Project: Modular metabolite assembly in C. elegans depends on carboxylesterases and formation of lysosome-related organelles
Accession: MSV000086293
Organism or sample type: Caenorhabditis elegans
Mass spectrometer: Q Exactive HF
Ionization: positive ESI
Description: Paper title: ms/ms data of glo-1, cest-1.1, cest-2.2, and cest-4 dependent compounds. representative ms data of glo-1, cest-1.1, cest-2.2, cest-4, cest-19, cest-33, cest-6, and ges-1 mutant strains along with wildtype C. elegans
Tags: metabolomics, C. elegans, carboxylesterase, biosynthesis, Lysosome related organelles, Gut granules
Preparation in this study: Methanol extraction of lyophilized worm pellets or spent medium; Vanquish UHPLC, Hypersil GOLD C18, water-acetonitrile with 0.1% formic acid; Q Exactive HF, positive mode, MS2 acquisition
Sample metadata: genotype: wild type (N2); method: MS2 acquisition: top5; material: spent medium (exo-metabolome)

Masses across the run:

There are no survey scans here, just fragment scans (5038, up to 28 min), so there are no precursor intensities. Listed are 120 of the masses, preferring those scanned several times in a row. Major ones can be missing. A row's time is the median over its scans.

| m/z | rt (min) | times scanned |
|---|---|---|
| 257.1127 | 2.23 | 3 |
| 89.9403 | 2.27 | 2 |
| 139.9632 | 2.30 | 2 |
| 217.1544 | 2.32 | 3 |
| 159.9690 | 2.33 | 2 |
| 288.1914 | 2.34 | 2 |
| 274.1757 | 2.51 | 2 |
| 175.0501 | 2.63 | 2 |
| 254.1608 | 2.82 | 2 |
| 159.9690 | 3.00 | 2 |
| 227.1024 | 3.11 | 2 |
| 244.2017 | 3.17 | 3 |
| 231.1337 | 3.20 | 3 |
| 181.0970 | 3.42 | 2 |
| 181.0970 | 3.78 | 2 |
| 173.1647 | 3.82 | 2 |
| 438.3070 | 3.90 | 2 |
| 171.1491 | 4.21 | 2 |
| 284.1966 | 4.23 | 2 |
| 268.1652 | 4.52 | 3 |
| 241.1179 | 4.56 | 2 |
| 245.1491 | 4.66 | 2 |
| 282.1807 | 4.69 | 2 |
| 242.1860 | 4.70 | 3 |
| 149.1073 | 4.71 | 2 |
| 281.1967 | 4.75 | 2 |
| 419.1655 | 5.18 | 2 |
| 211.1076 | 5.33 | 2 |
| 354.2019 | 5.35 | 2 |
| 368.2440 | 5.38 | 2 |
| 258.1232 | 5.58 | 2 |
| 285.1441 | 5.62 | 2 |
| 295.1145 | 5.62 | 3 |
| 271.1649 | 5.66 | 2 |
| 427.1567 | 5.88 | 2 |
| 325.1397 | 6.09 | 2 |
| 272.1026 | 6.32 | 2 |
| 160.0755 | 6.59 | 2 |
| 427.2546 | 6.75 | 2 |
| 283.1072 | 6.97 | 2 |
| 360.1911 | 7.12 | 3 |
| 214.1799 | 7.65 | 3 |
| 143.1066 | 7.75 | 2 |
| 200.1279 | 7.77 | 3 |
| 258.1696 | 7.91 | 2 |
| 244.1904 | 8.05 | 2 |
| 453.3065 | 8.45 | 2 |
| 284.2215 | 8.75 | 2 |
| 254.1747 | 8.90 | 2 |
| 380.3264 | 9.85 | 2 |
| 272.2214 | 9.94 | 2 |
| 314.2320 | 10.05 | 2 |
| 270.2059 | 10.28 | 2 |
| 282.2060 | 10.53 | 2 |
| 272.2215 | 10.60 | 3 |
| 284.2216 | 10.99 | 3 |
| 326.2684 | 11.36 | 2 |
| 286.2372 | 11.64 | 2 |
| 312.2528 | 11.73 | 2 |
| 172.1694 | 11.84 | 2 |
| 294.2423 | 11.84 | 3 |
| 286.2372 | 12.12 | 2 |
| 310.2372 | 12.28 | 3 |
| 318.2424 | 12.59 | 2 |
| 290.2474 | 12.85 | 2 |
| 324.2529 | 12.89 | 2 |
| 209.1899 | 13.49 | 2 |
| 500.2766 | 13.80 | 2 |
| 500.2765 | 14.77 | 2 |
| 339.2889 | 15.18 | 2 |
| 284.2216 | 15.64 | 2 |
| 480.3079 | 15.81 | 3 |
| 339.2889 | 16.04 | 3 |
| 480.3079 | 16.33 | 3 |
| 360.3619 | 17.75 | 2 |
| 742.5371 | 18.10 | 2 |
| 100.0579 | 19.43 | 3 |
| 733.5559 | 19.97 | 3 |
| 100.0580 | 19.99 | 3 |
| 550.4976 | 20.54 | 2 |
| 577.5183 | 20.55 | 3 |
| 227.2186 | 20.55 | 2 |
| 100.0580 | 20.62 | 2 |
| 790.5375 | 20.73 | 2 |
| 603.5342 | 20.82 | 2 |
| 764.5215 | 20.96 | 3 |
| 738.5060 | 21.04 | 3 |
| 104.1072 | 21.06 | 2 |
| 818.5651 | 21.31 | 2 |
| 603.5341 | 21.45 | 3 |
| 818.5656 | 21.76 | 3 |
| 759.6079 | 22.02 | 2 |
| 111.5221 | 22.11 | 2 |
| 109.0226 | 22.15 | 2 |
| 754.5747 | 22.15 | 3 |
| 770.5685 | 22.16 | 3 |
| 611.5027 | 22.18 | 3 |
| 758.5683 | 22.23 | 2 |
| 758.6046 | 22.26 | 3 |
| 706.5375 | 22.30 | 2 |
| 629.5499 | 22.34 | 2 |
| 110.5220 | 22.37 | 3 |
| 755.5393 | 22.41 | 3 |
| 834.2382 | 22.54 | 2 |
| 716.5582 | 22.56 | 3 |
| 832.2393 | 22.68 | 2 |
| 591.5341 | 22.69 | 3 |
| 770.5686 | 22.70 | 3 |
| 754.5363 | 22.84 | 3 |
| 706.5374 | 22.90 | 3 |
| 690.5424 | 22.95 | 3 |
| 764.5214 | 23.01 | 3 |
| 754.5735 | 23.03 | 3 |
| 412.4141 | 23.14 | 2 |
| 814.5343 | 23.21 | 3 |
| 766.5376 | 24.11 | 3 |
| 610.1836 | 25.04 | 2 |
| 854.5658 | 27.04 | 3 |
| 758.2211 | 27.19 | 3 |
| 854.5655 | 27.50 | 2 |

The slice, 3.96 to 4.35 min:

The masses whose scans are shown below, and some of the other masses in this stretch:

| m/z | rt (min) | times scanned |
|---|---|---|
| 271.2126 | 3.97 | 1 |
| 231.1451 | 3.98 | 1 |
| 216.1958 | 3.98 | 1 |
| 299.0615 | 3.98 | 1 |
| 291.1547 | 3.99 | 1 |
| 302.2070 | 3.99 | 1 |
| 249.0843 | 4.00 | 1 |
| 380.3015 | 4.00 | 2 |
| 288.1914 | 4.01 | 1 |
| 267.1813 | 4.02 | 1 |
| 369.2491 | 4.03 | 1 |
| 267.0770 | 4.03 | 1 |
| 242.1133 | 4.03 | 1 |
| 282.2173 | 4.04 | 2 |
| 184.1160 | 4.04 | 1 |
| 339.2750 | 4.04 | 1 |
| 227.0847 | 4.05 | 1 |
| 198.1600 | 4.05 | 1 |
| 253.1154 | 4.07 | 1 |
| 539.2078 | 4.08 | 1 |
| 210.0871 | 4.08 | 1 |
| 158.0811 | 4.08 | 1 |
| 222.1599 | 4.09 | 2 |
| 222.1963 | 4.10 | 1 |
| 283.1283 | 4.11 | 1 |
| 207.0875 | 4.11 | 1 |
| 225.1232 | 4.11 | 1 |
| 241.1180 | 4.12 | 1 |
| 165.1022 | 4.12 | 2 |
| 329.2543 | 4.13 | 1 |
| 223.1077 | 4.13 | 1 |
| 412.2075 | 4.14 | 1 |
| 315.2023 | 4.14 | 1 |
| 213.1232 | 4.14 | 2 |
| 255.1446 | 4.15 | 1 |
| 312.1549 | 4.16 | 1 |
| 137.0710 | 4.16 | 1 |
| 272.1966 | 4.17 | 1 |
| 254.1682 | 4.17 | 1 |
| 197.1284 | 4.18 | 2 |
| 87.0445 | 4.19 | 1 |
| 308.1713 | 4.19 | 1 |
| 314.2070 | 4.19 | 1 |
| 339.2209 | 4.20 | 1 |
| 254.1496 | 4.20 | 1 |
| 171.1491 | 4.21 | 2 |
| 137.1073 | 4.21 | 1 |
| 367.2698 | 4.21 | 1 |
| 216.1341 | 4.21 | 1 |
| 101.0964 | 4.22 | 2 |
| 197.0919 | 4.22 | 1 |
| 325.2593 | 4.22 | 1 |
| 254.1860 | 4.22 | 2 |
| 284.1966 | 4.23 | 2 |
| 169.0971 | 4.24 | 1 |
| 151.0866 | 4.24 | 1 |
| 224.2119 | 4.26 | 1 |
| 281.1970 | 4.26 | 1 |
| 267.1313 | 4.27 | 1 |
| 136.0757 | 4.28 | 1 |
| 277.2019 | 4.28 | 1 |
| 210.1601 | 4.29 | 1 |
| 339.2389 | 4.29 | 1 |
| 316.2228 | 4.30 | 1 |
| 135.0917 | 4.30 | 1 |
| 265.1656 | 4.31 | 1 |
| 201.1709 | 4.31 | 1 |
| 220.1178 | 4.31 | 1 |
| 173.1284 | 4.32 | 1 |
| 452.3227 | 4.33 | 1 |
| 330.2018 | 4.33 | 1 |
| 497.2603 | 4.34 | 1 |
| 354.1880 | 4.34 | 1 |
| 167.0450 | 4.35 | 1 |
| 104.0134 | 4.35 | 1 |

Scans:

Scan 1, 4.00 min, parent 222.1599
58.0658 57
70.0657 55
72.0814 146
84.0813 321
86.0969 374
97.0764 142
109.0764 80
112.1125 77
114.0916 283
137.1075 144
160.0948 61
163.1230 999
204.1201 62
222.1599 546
Ion formula probably C12H20N3O+. (p = 0.82).
Fragment ions:
58.0658: C3H8N+
70.0657: C4H8N+
72.0814: C4H10N+
84.0813: C5H10N+
86.0969: C5H12N+
97.0764: C5H9N2+
109.0764: C6H9N2+
112.1125: C7H14N+
114.0916: C6H12NO+
137.1075: C8H13N2+ (C4H7NO lost)
163.1230: C10H15N2+ (C2H5NO lost)
222.1599: C12H20N3O+ (precursor)

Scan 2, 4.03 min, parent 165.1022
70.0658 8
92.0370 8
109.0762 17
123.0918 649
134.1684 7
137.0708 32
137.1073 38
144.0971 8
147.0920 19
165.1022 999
Composition C9H13N2O+; not identified further. (p = 0.99).
Fragment ions:
123.0918: C7H11N2+ (C2H2O lost)
137.0708: C7H9N2O+ (C2H4 lost)
137.1073: C8H13N2+ (CO lost)
165.1022: C9H13N2O+ (precursor)

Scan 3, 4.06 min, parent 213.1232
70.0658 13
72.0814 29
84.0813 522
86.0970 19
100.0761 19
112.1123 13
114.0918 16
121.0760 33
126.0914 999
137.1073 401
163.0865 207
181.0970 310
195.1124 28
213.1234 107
Ion C10H17N2O3+, likely [M+H]+ of C10H16N2O3; structure open. (p = 0.70).
Fragment ions:
84.0813: C5H10N+
126.0914: C7H12NO+ (C3H5NO2 lost)
137.1073: C8H13N2+ (C2H4O3 lost)
163.0865: C9H11N2O+
181.0970: C9H13N2O2+ (CH4O lost)
213.1234: C10H17N2O3+ (precursor)
Possible structures (probability):
N,N'-Diacetyl-lysine, CC(=O)NCCCCC(NC(C)=O)C(=O)O as [M+H-H2O]+: 0.08
CC(=O)CCC(=O)NC1CCCNC1=O as [M+H]+ (in silico): 0.04
Pro-Pro, O=C(O)C1CCCN1C(=O)C1CCCN1 as [M+H]+: 0.03
other: 0.85

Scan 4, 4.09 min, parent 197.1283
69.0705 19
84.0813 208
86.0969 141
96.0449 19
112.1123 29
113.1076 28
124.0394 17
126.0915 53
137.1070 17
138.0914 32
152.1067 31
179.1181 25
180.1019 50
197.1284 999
Composition C10H17N2O2+; not identified further. (p = 0.99).
Fragment ions:
69.0705: C5H9+
84.0813: C5H10N+
86.0969: C5H12N+
96.0449: C5H6NO+
112.1123: C7H14N+ (C3H3NO2 lost)
113.1076: C6H13N2+ (C4H4O2 lost)
124.0394: C6H6NO2+ (C4H11N lost)
126.0915: C7H12NO+ (C3H5NO lost)
137.1070: C8H13N2+ (C2H4O2 lost)
138.0914: C8H12NO+ (C2H5NO lost)
152.1067: C9H14NO+ (CH3NO lost)
179.1181: C10H15N2O+ (H2O lost)
180.1019: C10H14NO2+ (NH3 lost)
197.1284: C10H17N2O2+ (precursor)

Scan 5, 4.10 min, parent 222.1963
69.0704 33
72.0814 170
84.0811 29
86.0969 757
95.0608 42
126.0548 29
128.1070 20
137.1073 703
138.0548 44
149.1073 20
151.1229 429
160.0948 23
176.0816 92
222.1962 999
Composition C13H24N3+; not identified further. (p = 0.95).
Fragment ions:
69.0704: C5H9+
72.0814: C4H10N+
86.0969: C5H12N+
95.0608: C5H7N2+
137.1073: C8H13N2+ (C5H11N lost)
151.1229: C9H15N2+ (C4H9N lost)
222.1962: C13H24N3+ (precursor)

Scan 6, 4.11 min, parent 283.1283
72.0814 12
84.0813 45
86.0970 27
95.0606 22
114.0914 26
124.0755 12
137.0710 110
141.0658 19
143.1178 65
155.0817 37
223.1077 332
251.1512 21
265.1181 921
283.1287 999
Ion C13H19N2O5+, likely [M+H]+ of C13H18N2O5; structure open. (p = 0.79).
Fragment ions:
84.0813: C5H10N+
137.0710: C7H9N2O+
143.1178: C7H15N2O+
155.0817: C7H11N2O2+
223.1077: C11H15N2O3+ (C2H4O2 lost)
265.1181: C13H17N2O4+ (H2O lost)
283.1287: C13H19N2O5+ (precursor)

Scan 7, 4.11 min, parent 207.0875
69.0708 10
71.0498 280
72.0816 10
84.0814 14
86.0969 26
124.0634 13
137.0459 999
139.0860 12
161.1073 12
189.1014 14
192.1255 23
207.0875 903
Composition C9H11N4O2+; not identified further. (p = 1.00). Likely class: Imidazopyrimidines.
Fragment ions:
71.0498: C4H7O+
137.0459: C5H5N4O+ (C4H6O lost)
207.0875: C9H11N4O2+ (precursor)

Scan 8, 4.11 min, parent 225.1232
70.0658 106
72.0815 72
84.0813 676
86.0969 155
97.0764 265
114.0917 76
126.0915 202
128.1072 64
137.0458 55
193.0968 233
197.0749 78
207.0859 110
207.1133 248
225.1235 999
Composition C11H17N2O3+; not identified further. (p = 0.98).
Fragment ions:
70.0658: C4H8N+
72.0815: C4H10N+
84.0813: C5H10N+
86.0969: C5H12N+
97.0764: C5H9N2+
114.0917: C6H12NO+
126.0915: C7H12NO+ (C4H5NO2 lost)
128.1072: C7H14NO+ (C4H3NO2 lost)
193.0968: C10H13N2O2+ (CH4O lost)
207.1133: C11H15N2O2+ (H2O lost)
225.1235: C11H17N2O3+ (precursor)

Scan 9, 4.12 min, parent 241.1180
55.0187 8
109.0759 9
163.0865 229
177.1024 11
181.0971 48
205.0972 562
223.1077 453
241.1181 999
Ion C11H17N2O4+, likely [M+H]+ of C11H16N2O4; structure open. (p = 0.97).
Fragment ions:
163.0865: C9H11N2O+ (C2H6O3 lost)
181.0971: C9H13N2O2+ (C2H4O2 lost)
205.0972: C11H13N2O2+ (2 H2O lost)
223.1077: C11H15N2O3+ (H2O lost)
241.1181: C11H17N2O4+ (precursor)
Possible structures for C11H16N2O4 [M+H]+ (probability):
3-[3,6-bis(2-hydroxyethyl)pyrazin-2-yl]propanoic acid, O=C(O)CCc1nc(CCO)cnc1CCO: 0.11
other: 0.89

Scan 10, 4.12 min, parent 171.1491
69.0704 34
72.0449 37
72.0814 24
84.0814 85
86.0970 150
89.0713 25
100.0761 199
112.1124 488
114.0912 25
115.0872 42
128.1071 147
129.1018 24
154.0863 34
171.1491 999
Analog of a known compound (CCCNCCCCCNC(C)=O); mass difference -16.0313, -CH4. Ion C9H19N2O+, neutral C9H18N2O. The scaffold is a hypothesis.
Fragment ions:
69.0704: C5H9+
72.0449: C3H6NO+ (C6H13N lost)
86.0970: C5H12N+ (C4H7NO lost)
112.1124: C7H14N+ (C2H5NO lost)
128.1071: C7H14NO+ (C2H5N lost)
129.1018: C6H13N2O+ (C3H6 lost)
171.1491: C9H19N2O+ (precursor)

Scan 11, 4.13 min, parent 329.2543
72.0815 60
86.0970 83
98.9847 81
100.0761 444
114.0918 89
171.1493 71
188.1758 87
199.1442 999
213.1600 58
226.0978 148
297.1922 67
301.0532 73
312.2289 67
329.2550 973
Ion C16H33N4O3+, likely [M+H]+ of C16H32N4O3; structure open. (p = 0.86).
Fragment ions:
72.0815: C4H10N+
86.0970: C5H12N+
100.0761: C5H10NO+
114.0918: C6H12NO+
171.1493: C9H19N2O+
188.1758: C9H22N3O+
199.1442: C10H19N2O2+
213.1600: C11H21N2O2+
312.2289: C16H30N3O3+ (NH3 lost)
329.2550: C16H33N4O3+ (precursor)

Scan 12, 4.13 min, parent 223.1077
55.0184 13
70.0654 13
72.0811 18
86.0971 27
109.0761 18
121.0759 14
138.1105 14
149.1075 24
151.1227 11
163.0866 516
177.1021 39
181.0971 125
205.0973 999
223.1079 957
Comes out with scan 9, and together they fit one molecule, C11H16N2O4, as [M+H]+ there and [M+H-H2O]+ here. That would make the ion C11H15N2O3+.
Fragment ions:
163.0866: C9H11N2O+ (C2H4O2 lost)
181.0971: C9H13N2O2+ (C2H2O lost)
205.0973: C11H13N2O2+ (H2O lost)
223.1079: C11H15N2O3+ (precursor)

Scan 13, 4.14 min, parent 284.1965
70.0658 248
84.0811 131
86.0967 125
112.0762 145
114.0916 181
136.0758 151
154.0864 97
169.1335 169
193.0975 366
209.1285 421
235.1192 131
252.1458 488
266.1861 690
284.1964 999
Ion formula probably C14H26N3O3+. (p = 0.83).
Fragment ions:
70.0658: C4H8N+
84.0811: C5H10N+
86.0967: C5H12N+
112.0762: C6H10NO+
114.0916: C6H12NO+
136.0758: C8H10NO+
154.0864: C8H12NO2+
169.1335: C9H17N2O+
209.1285: C11H17N2O2+ (C3H9NO lost)
266.1861: C14H24N3O2+ (H2O lost)
284.1964: C14H26N3O3+ (precursor)

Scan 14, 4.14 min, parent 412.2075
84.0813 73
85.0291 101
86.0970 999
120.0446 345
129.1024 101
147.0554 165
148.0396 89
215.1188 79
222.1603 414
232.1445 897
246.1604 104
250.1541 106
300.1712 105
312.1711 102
Ion formula probably C19H30N3O7+. (p = 0.51).
Fragment ions:
84.0813: C5H10N+
85.0291: C4H5O2+
86.0970: C5H12N+
120.0446: C7H6NO+
129.1024: C6H13N2O+
147.0554: C8H7N2O+
148.0396: C8H6NO2+
215.1188: C13H15N2O+
222.1603: C12H20N3O+
232.1445: C13H18N3O+
246.1604: C14H20N3O+
300.1712: C17H22N3O2+
312.1711: C18H22N3O2+

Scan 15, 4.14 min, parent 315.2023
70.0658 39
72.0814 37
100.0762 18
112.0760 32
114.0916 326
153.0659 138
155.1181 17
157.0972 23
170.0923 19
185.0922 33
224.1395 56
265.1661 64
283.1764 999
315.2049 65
Ion formula probably C14H27N4O4+. (p = 0.51).
Fragment ions:
114.0916: C6H12NO+
153.0659: C7H9N2O2+
224.1395: C11H18N3O2+ (C3H9NO2 lost)
265.1661: C13H21N4O2+
283.1764: C13H23N4O3+ (CH4O lost)
315.2049: C14H27N4O4+ (precursor)

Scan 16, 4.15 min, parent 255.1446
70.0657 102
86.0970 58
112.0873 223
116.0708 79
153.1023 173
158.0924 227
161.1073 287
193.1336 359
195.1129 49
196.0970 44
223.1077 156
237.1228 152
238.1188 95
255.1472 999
Ion C11H19N4O3+, likely [M+H]+ of C11H18N4O3; structure open. (p = 0.90). Likely class: Carboxylic acids and derivatives.
Fragment ions:
70.0657: C4H8N+
86.0970: C5H12N+
112.0873: C5H10N3+
116.0708: C5H10NO2+
153.1023: C8H13N2O+
158.0924: C6H12N3O2+ (C5H7NO lost)
161.1073: C10H13N2+ (CH6N2O3 lost)
195.1129: C10H15N2O2+ (CH4N2O lost)
196.0970: C10H14NO3+ (CH5N3 lost)
238.1188: C11H16N3O3+ (NH3 lost)
255.1472: C11H19N4O3+ (precursor)

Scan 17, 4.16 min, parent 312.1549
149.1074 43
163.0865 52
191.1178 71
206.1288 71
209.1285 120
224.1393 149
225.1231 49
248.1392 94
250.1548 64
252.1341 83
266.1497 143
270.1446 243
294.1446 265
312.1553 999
Ion C14H22N3O5+, likely [M+H]+ of C14H21N3O5; structure open. (p = 0.85). Likely class: Carboxylic acids and derivatives.
Fragment ions:
149.1074: C9H13N2+
163.0865: C9H11N2O+
191.1178: C11H15N2O+
206.1288: C11H16N3O+
209.1285: C11H17N2O2+
224.1393: C11H18N3O2+ (C3H4O3 lost)
225.1231: C11H17N2O3+ (C3H5NO2 lost)
248.1392: C13H18N3O2+ (CH2O2 + H2O lost)
250.1548: C13H20N3O2+ (CH2O3 lost)
252.1341: C12H18N3O3+ (C2H4O2 lost)
312.1553: C14H22N3O5+ (precursor)

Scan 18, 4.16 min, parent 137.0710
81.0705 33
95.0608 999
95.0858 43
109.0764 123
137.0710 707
Composition C7H9N2O+; not identified further. (p = 1.00).
Fragment ions:
95.0608: C5H7N2+ (C2H2O lost)
109.0764: C6H9N2+ (CO lost)
137.0710: C7H9N2O+ (precursor)

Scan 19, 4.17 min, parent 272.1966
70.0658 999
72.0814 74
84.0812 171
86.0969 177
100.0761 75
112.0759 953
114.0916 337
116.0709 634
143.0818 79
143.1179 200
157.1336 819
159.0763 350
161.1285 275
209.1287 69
Ion formula probably C13H26N3O3+. Another ion of the same compound would help confirm this. (p = 0.75).
Fragment ions:
70.0658: C4H8N+
72.0814: C4H10N+
84.0812: C5H10N+
86.0969: C5H12N+
100.0761: C5H10NO+
112.0759: C6H10NO+
114.0916: C6H12NO+
116.0709: C5H10NO2+
143.0818: C6H11N2O2+
143.1179: C7H15N2O+
157.1336: C8H17N2O+
159.0763: C6H11N2O3+
161.1285: C7H17N2O2+
209.1287: C11H17N2O2+

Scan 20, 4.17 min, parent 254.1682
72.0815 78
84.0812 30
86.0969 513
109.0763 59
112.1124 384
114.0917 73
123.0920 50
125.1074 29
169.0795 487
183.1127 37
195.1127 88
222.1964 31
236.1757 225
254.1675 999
Candidate ion formulas, none certain: C13H24N3S+ 0.59. The first would be C13H23N3S as [M+H]+. Under C13H24N3S+: assigned ions: 222.1964 C13H24N3+, 169.0795 C8H13N2S+, 125.1074 C7H13N2+, 123.0920 C7H11N2+, 112.1124 C7H14N+, 109.0763 C6H9N2+, 86.0969 C5H12N+, 84.0812 C5H10N+, 72.0815 C4H10N+. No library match.

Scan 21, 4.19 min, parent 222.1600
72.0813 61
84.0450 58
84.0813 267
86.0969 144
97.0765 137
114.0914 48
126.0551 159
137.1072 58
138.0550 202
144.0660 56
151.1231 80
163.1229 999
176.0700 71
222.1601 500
Ion formula probably C12H20N3O+. (p = 0.82).
Fragment ions:
72.0813: C4H10N+
84.0450: C4H6NO+
84.0813: C5H10N+
86.0969: C5H12N+
97.0765: C5H9N2+
114.0914: C6H12NO+
137.1072: C8H13N2+ (C4H7NO lost)
151.1231: C9H15N2+ (C3H5NO lost)
163.1229: C10H15N2+ (C2H5NO lost)
222.1601: C12H20N3O+ (precursor)

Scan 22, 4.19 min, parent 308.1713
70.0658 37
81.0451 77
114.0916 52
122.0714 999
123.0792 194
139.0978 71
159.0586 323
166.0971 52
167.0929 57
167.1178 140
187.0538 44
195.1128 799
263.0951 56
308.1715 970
Ion C14H22N5O3+, likely [M+H]+ of C14H21N5O3; structure open. This scan alone may not settle the call. (p = 0.75).
Fragment ions:
81.0451: C4H5N2+
114.0916: C6H12NO+
122.0714: C6H8N3+
123.0792: C6H9N3+•
139.0978: C6H11N4+
166.0971: C8H12N3O+
167.0929: C7H11N4O+
167.1178: C9H15N2O+
195.1128: C10H15N2O2+
308.1715: C14H22N5O3+ (precursor)

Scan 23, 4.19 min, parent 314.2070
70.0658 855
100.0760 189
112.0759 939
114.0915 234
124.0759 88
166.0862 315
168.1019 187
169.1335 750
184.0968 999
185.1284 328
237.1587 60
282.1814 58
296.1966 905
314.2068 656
Composition C15H28N3O4+; not identified further. (p = 0.98).
Fragment ions:
70.0658: C4H8N+
100.0760: C5H10NO+
112.0759: C6H10NO+
114.0915: C6H12NO+
124.0759: C7H10NO+
166.0862: C9H12NO2+
168.1019: C9H14NO2+
169.1335: C9H17N2O+
184.0968: C9H14NO3+
185.1284: C9H17N2O2+
282.1814: C14H24N3O3+ (CH4O lost)
314.2068: C15H28N3O4+ (precursor)

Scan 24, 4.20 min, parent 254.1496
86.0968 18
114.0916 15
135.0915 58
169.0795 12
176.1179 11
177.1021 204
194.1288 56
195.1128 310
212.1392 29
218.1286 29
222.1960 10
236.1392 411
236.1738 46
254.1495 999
Ion C12H20N3O3+, likely [M+H]+ of C12H19N3O3; structure open. (p = 0.74).
Fragment ions:
86.0968: C5H12N+
135.0915: C8H11N2+
177.1021: C10H13N2O+ (C2H7NO2 lost)
194.1288: C10H16N3O+ (C2H4O2 lost)
195.1128: C10H15N2O2+ (C2H5NO lost)
212.1392: C10H18N3O2+ (C2H2O lost)
218.1286: C12H16N3O+ (2 H2O lost)
236.1392: C12H18N3O2+ (H2O lost)
254.1495: C12H20N3O3+ (precursor)

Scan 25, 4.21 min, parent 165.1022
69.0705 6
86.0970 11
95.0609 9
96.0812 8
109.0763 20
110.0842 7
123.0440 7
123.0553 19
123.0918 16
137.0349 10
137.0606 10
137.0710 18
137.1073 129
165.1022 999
Composition C9H13N2O+; not identified further. (p = 0.99).
Fragment ions:
69.0705: C5H9+ (C4H4N2O lost)
95.0609: C5H7N2+ (C4H6O lost)
96.0812: C6H10N+ (C3H3NO lost)
109.0763: C6H9N2+ (C3H4O lost)
123.0553: C6H7N2O+ (C3H6 lost)
123.0918: C7H11N2+ (C2H2O lost)
137.0710: C7H9N2O+ (C2H4 lost)
137.1073: C8H13N2+ (CO lost)
165.1022: C9H13N2O+ (precursor)

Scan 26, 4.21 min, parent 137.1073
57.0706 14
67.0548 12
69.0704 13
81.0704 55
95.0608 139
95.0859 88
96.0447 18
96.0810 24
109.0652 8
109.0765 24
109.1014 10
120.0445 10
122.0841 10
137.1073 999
Composition C8H13N2+; not identified further. (p = 0.99).
Fragment ions:
57.0706: C4H9+ (C4H4N2 lost)
67.0548: C5H7+ (C3H6N2 lost)
69.0704: C5H9+ (C3H4N2 lost)
81.0704: C6H9+ (C2H4N2 lost)
95.0608: C5H7N2+ (C3H6 lost)
95.0859: C7H11+ (CH2N2 lost)
96.0810: C6H10N+ (C2H3N lost)
109.0765: C6H9N2+ (C2H4 lost)
137.1073: C8H13N2+ (precursor)

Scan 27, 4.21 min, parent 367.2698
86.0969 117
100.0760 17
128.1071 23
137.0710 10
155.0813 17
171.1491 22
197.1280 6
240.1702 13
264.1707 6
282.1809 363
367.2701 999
Ion formula probably C19H35N4O3+.

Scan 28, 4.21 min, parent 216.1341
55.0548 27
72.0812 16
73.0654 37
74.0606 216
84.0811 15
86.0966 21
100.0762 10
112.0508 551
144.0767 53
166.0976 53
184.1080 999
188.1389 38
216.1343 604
Ion C9H18N3O3+, likely [M+H]+ of C9H17N3O3; structure open. (p = 0.97).
Fragment ions:
74.0606: C3H8NO+
112.0508: C4H6N3O+
144.0767: C5H10N3O2+ (C4H8O lost)
166.0976: C8H12N3O+
184.1080: C8H14N3O2+ (CH4O lost)
216.1343: C9H18N3O3+ (precursor)

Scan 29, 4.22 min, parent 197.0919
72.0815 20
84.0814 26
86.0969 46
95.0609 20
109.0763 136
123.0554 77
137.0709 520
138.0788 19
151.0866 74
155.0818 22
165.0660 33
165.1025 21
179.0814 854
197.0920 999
Ion C9H13N2O3+, likely [M+H]+ of C9H12N2O3; structure open. (p = 0.78).
Fragment ions:
109.0763: C6H9N2+ (C3H4O3 lost)
123.0554: C6H7N2O+ (C3H6O2 lost)
137.0709: C7H9N2O+ (C2H4O2 lost)
151.0866: C8H11N2O+ (CH2O2 lost)
179.0814: C9H11N2O2+ (H2O lost)
197.0920: C9H13N2O3+ (precursor)

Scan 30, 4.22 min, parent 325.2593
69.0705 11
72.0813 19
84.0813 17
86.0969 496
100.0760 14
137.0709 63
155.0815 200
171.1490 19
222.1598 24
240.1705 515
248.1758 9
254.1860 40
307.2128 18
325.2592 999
Ion formula probably C17H33N4O2+. (p = 0.51).
Fragment ions:
86.0969: C5H12N+
137.0709: C7H9N2O+
155.0815: C7H11N2O2+
222.1598: C12H20N3O+
240.1705: C12H22N3O2+ (C5H11N lost)
325.2592: C17H33N4O2+ (precursor)

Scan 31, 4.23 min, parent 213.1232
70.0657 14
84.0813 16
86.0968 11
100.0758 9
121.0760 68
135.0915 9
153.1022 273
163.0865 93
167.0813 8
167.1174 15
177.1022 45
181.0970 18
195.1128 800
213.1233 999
Ion C10H17N2O3+, likely [M+H]+ of C10H16N2O3; structure open. (p = 0.76).
Fragment ions:
121.0760: C7H9N2+ (C3H8O3 lost)
153.1022: C8H13N2O+ (C2H4O2 lost)
163.0865: C9H11N2O+
177.1022: C10H13N2O+ (2 H2O lost)
195.1128: C10H15N2O2+ (H2O lost)
213.1233: C10H17N2O3+ (precursor)

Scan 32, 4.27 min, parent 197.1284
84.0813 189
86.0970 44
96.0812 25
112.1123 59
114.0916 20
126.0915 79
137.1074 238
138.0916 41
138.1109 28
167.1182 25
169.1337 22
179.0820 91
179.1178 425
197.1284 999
Composition C10H17N2O2+; not identified further. (p = 0.96).
Fragment ions:
84.0813: C5H10N+
86.0970: C5H12N+
96.0812: C6H10N+
112.1123: C7H14N+ (C3H3NO2 lost)
114.0916: C6H12NO+ (C4H5NO lost)
126.0915: C7H12NO+ (C3H5NO lost)
137.1074: C8H13N2+ (C2H4O2 lost)
138.0916: C8H12NO+ (C2H5NO lost)
167.1182: C9H15N2O+ (CH2O lost)
169.1337: C9H17N2O+ (CO lost)
179.1178: C10H15N2O+ (H2O lost)
197.1284: C10H17N2O2+ (precursor)

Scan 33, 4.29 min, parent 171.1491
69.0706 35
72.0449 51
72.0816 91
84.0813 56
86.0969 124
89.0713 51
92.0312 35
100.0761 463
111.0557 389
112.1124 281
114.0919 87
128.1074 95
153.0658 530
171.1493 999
Ion C9H19N2O+, likely [M+H]+ of C9H18N2O; structure open. (p = 0.83).
Fragment ions:
69.0706: C5H9+
72.0449: C3H6NO+ (C6H13N lost)
72.0816: C4H10N+ (C5H9NO lost)
84.0813: C5H10N+ (C4H9NO lost)
86.0969: C5H12N+ (C4H7NO lost)
89.0713: C3H9N2O+ (C6H10 lost)
100.0761: C5H10NO+ (C4H9N lost)
112.1124: C7H14N+ (C2H5NO lost)
114.0919: C6H12NO+ (C3H7N lost)
128.1074: C7H14NO+ (C2H5N lost)
171.1493: C9H19N2O+ (precursor)

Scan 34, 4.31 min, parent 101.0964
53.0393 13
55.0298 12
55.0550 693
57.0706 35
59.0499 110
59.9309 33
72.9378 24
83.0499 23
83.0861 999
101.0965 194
Ion C6H13O+, likely [M+H]+ of C6H12O; structure open. (p = 0.74).
Fragment ions:
55.0550: C4H7+ (C2H6O lost)
59.0499: C3H7O+ (C3H6 lost)
83.0861: C6H11+ (H2O lost)
101.0965: C6H13O+ (precursor)

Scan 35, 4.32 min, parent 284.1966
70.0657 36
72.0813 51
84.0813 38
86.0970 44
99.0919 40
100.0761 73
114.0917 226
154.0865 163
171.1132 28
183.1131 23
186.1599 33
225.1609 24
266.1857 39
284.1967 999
Ion formula probably C14H26N3O3+. (p = 0.90).
Fragment ions:
70.0657: C4H8N+
72.0813: C4H10N+
84.0813: C5H10N+
86.0970: C5H12N+
99.0919: C5H11N2+
100.0761: C5H10NO+
114.0917: C6H12NO+
154.0865: C8H12NO2+
171.1132: C8H15N2O2+
183.1131: C9H15N2O2+
186.1599: C9H20N3O+ (C5H6O2 lost)
225.1609: C12H21N2O2+ (C2H5NO lost)
284.1967: C14H26N3O3+ (precursor)

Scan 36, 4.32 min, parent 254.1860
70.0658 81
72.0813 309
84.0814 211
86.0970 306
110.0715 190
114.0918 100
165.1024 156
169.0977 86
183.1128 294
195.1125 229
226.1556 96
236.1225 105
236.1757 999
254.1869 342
Composition C13H24N3O2+; not identified further. (p = 0.91).
Fragment ions:
70.0658: C4H8N+
72.0813: C4H10N+
84.0814: C5H10N+
86.0970: C5H12N+
110.0715: C5H8N3+
114.0918: C6H12NO+
165.1024: C9H13N2O+ (C4H11NO lost)
169.0977: C8H13N2O2+ (C5H11N lost)
183.1128: C9H15N2O2+ (C4H9N lost)
195.1125: C10H15N2O2+ (C3H9N lost)
226.1556: C11H20N3O2+ (C2H4 lost)
236.1757: C13H22N3O+ (H2O lost)
254.1869: C13H24N3O2+ (precursor)

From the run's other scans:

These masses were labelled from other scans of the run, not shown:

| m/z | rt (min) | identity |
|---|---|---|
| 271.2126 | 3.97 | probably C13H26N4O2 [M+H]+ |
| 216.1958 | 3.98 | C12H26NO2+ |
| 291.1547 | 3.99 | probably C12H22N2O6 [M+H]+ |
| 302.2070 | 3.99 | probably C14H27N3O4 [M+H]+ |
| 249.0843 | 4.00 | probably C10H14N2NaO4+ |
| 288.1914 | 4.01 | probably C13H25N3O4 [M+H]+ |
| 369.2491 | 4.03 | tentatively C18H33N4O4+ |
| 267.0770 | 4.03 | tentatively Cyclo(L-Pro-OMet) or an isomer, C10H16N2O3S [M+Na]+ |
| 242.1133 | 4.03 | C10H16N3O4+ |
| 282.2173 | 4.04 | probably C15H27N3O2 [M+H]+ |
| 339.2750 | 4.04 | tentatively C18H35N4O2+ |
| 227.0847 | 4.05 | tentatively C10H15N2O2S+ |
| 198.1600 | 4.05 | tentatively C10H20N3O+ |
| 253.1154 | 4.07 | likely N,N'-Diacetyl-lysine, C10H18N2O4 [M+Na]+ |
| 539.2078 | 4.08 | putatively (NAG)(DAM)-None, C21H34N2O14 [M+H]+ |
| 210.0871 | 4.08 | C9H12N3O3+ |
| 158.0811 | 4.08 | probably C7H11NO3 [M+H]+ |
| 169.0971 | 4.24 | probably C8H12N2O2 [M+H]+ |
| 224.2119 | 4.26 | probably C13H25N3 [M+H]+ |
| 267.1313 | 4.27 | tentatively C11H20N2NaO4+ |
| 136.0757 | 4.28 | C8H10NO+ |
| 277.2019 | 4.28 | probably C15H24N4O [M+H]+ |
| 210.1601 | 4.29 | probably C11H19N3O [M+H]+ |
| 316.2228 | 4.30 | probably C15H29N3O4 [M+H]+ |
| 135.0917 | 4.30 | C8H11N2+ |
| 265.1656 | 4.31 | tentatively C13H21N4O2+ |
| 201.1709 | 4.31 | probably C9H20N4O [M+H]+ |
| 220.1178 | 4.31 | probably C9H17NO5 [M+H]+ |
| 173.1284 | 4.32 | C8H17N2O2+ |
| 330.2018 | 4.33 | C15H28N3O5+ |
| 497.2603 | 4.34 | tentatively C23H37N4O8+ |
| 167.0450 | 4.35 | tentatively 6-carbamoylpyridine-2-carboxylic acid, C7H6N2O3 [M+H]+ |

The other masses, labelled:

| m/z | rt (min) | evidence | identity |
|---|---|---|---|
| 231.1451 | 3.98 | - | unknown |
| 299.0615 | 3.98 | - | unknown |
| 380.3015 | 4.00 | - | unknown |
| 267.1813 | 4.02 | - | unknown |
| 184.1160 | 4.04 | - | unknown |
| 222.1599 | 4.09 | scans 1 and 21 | tentatively C12H20N3O+ |
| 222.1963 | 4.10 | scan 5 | C13H24N3+ |
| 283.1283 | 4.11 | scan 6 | probably C13H18N2O5 [M+H]+ |
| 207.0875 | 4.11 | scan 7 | C9H11N4O2+ |
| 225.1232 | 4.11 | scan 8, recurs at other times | C11H17N2O3+ (perhaps background, or a peak's tail) |
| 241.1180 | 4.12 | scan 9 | probably C11H16N2O4 [M+H]+ |
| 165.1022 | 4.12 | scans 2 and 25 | C9H13N2O+ |
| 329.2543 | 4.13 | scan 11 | probably C16H32N4O3 [M+H]+ |
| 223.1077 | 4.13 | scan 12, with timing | probably [M+H-H2O]+ of the molecule that gives 241.1180 (C11H16N2O4) |
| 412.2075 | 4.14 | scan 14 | tentatively C19H30N3O7+ |
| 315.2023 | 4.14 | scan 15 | tentatively C14H27N4O4+ |
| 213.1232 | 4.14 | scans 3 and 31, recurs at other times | probably C10H16N2O3 [M+H]+ (perhaps background, or a peak's tail) |
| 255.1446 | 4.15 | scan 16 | probably C11H18N4O3 [M+H]+ |
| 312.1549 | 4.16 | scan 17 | probably C14H21N3O5 [M+H]+ |
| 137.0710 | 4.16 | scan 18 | C7H9N2O+ |
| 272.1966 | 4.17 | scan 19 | tentatively C13H26N3O3+ |
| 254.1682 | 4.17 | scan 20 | unknown |
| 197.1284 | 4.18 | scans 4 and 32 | C10H17N2O2+ |
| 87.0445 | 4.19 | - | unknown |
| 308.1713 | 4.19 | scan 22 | probably C14H21N5O3 [M+H]+ |
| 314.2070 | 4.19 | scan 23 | C15H28N3O4+ |
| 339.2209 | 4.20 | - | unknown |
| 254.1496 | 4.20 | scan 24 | probably C12H19N3O3 [M+H]+ |
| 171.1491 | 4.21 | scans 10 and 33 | probably C9H18N2O [M+H]+ |
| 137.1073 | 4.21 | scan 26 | C8H13N2+ |
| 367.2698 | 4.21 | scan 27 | tentatively C19H35N4O3+ |
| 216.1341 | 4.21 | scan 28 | probably C9H17N3O3 [M+H]+ |
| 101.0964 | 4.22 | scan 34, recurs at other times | probably C6H12O [M+H]+ (perhaps background, or a peak's tail) |
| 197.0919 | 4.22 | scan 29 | probably C9H12N2O3 [M+H]+ |
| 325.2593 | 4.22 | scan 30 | tentatively C17H33N4O2+ |
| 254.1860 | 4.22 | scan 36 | C13H24N3O2+ |
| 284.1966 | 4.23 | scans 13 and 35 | tentatively C14H26N3O3+ |
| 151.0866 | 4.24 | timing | probably [M+H-H2O]+ of the molecule that gives 169.0971 (C8H12N2O2) |
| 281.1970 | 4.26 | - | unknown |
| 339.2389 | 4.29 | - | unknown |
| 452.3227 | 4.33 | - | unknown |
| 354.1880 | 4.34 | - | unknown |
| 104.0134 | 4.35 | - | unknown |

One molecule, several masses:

- At 4.12 min, 2 masses probably come from one molecule, C11H16N2O4: 241.1180 [M+H]+ and 223.1077 [M+H-H2O]+.
- At 4.24 min, 2 masses probably come from one molecule, C8H12N2O2: 169.0971 [M+H]+ and 151.0866 [M+H-H2O]+.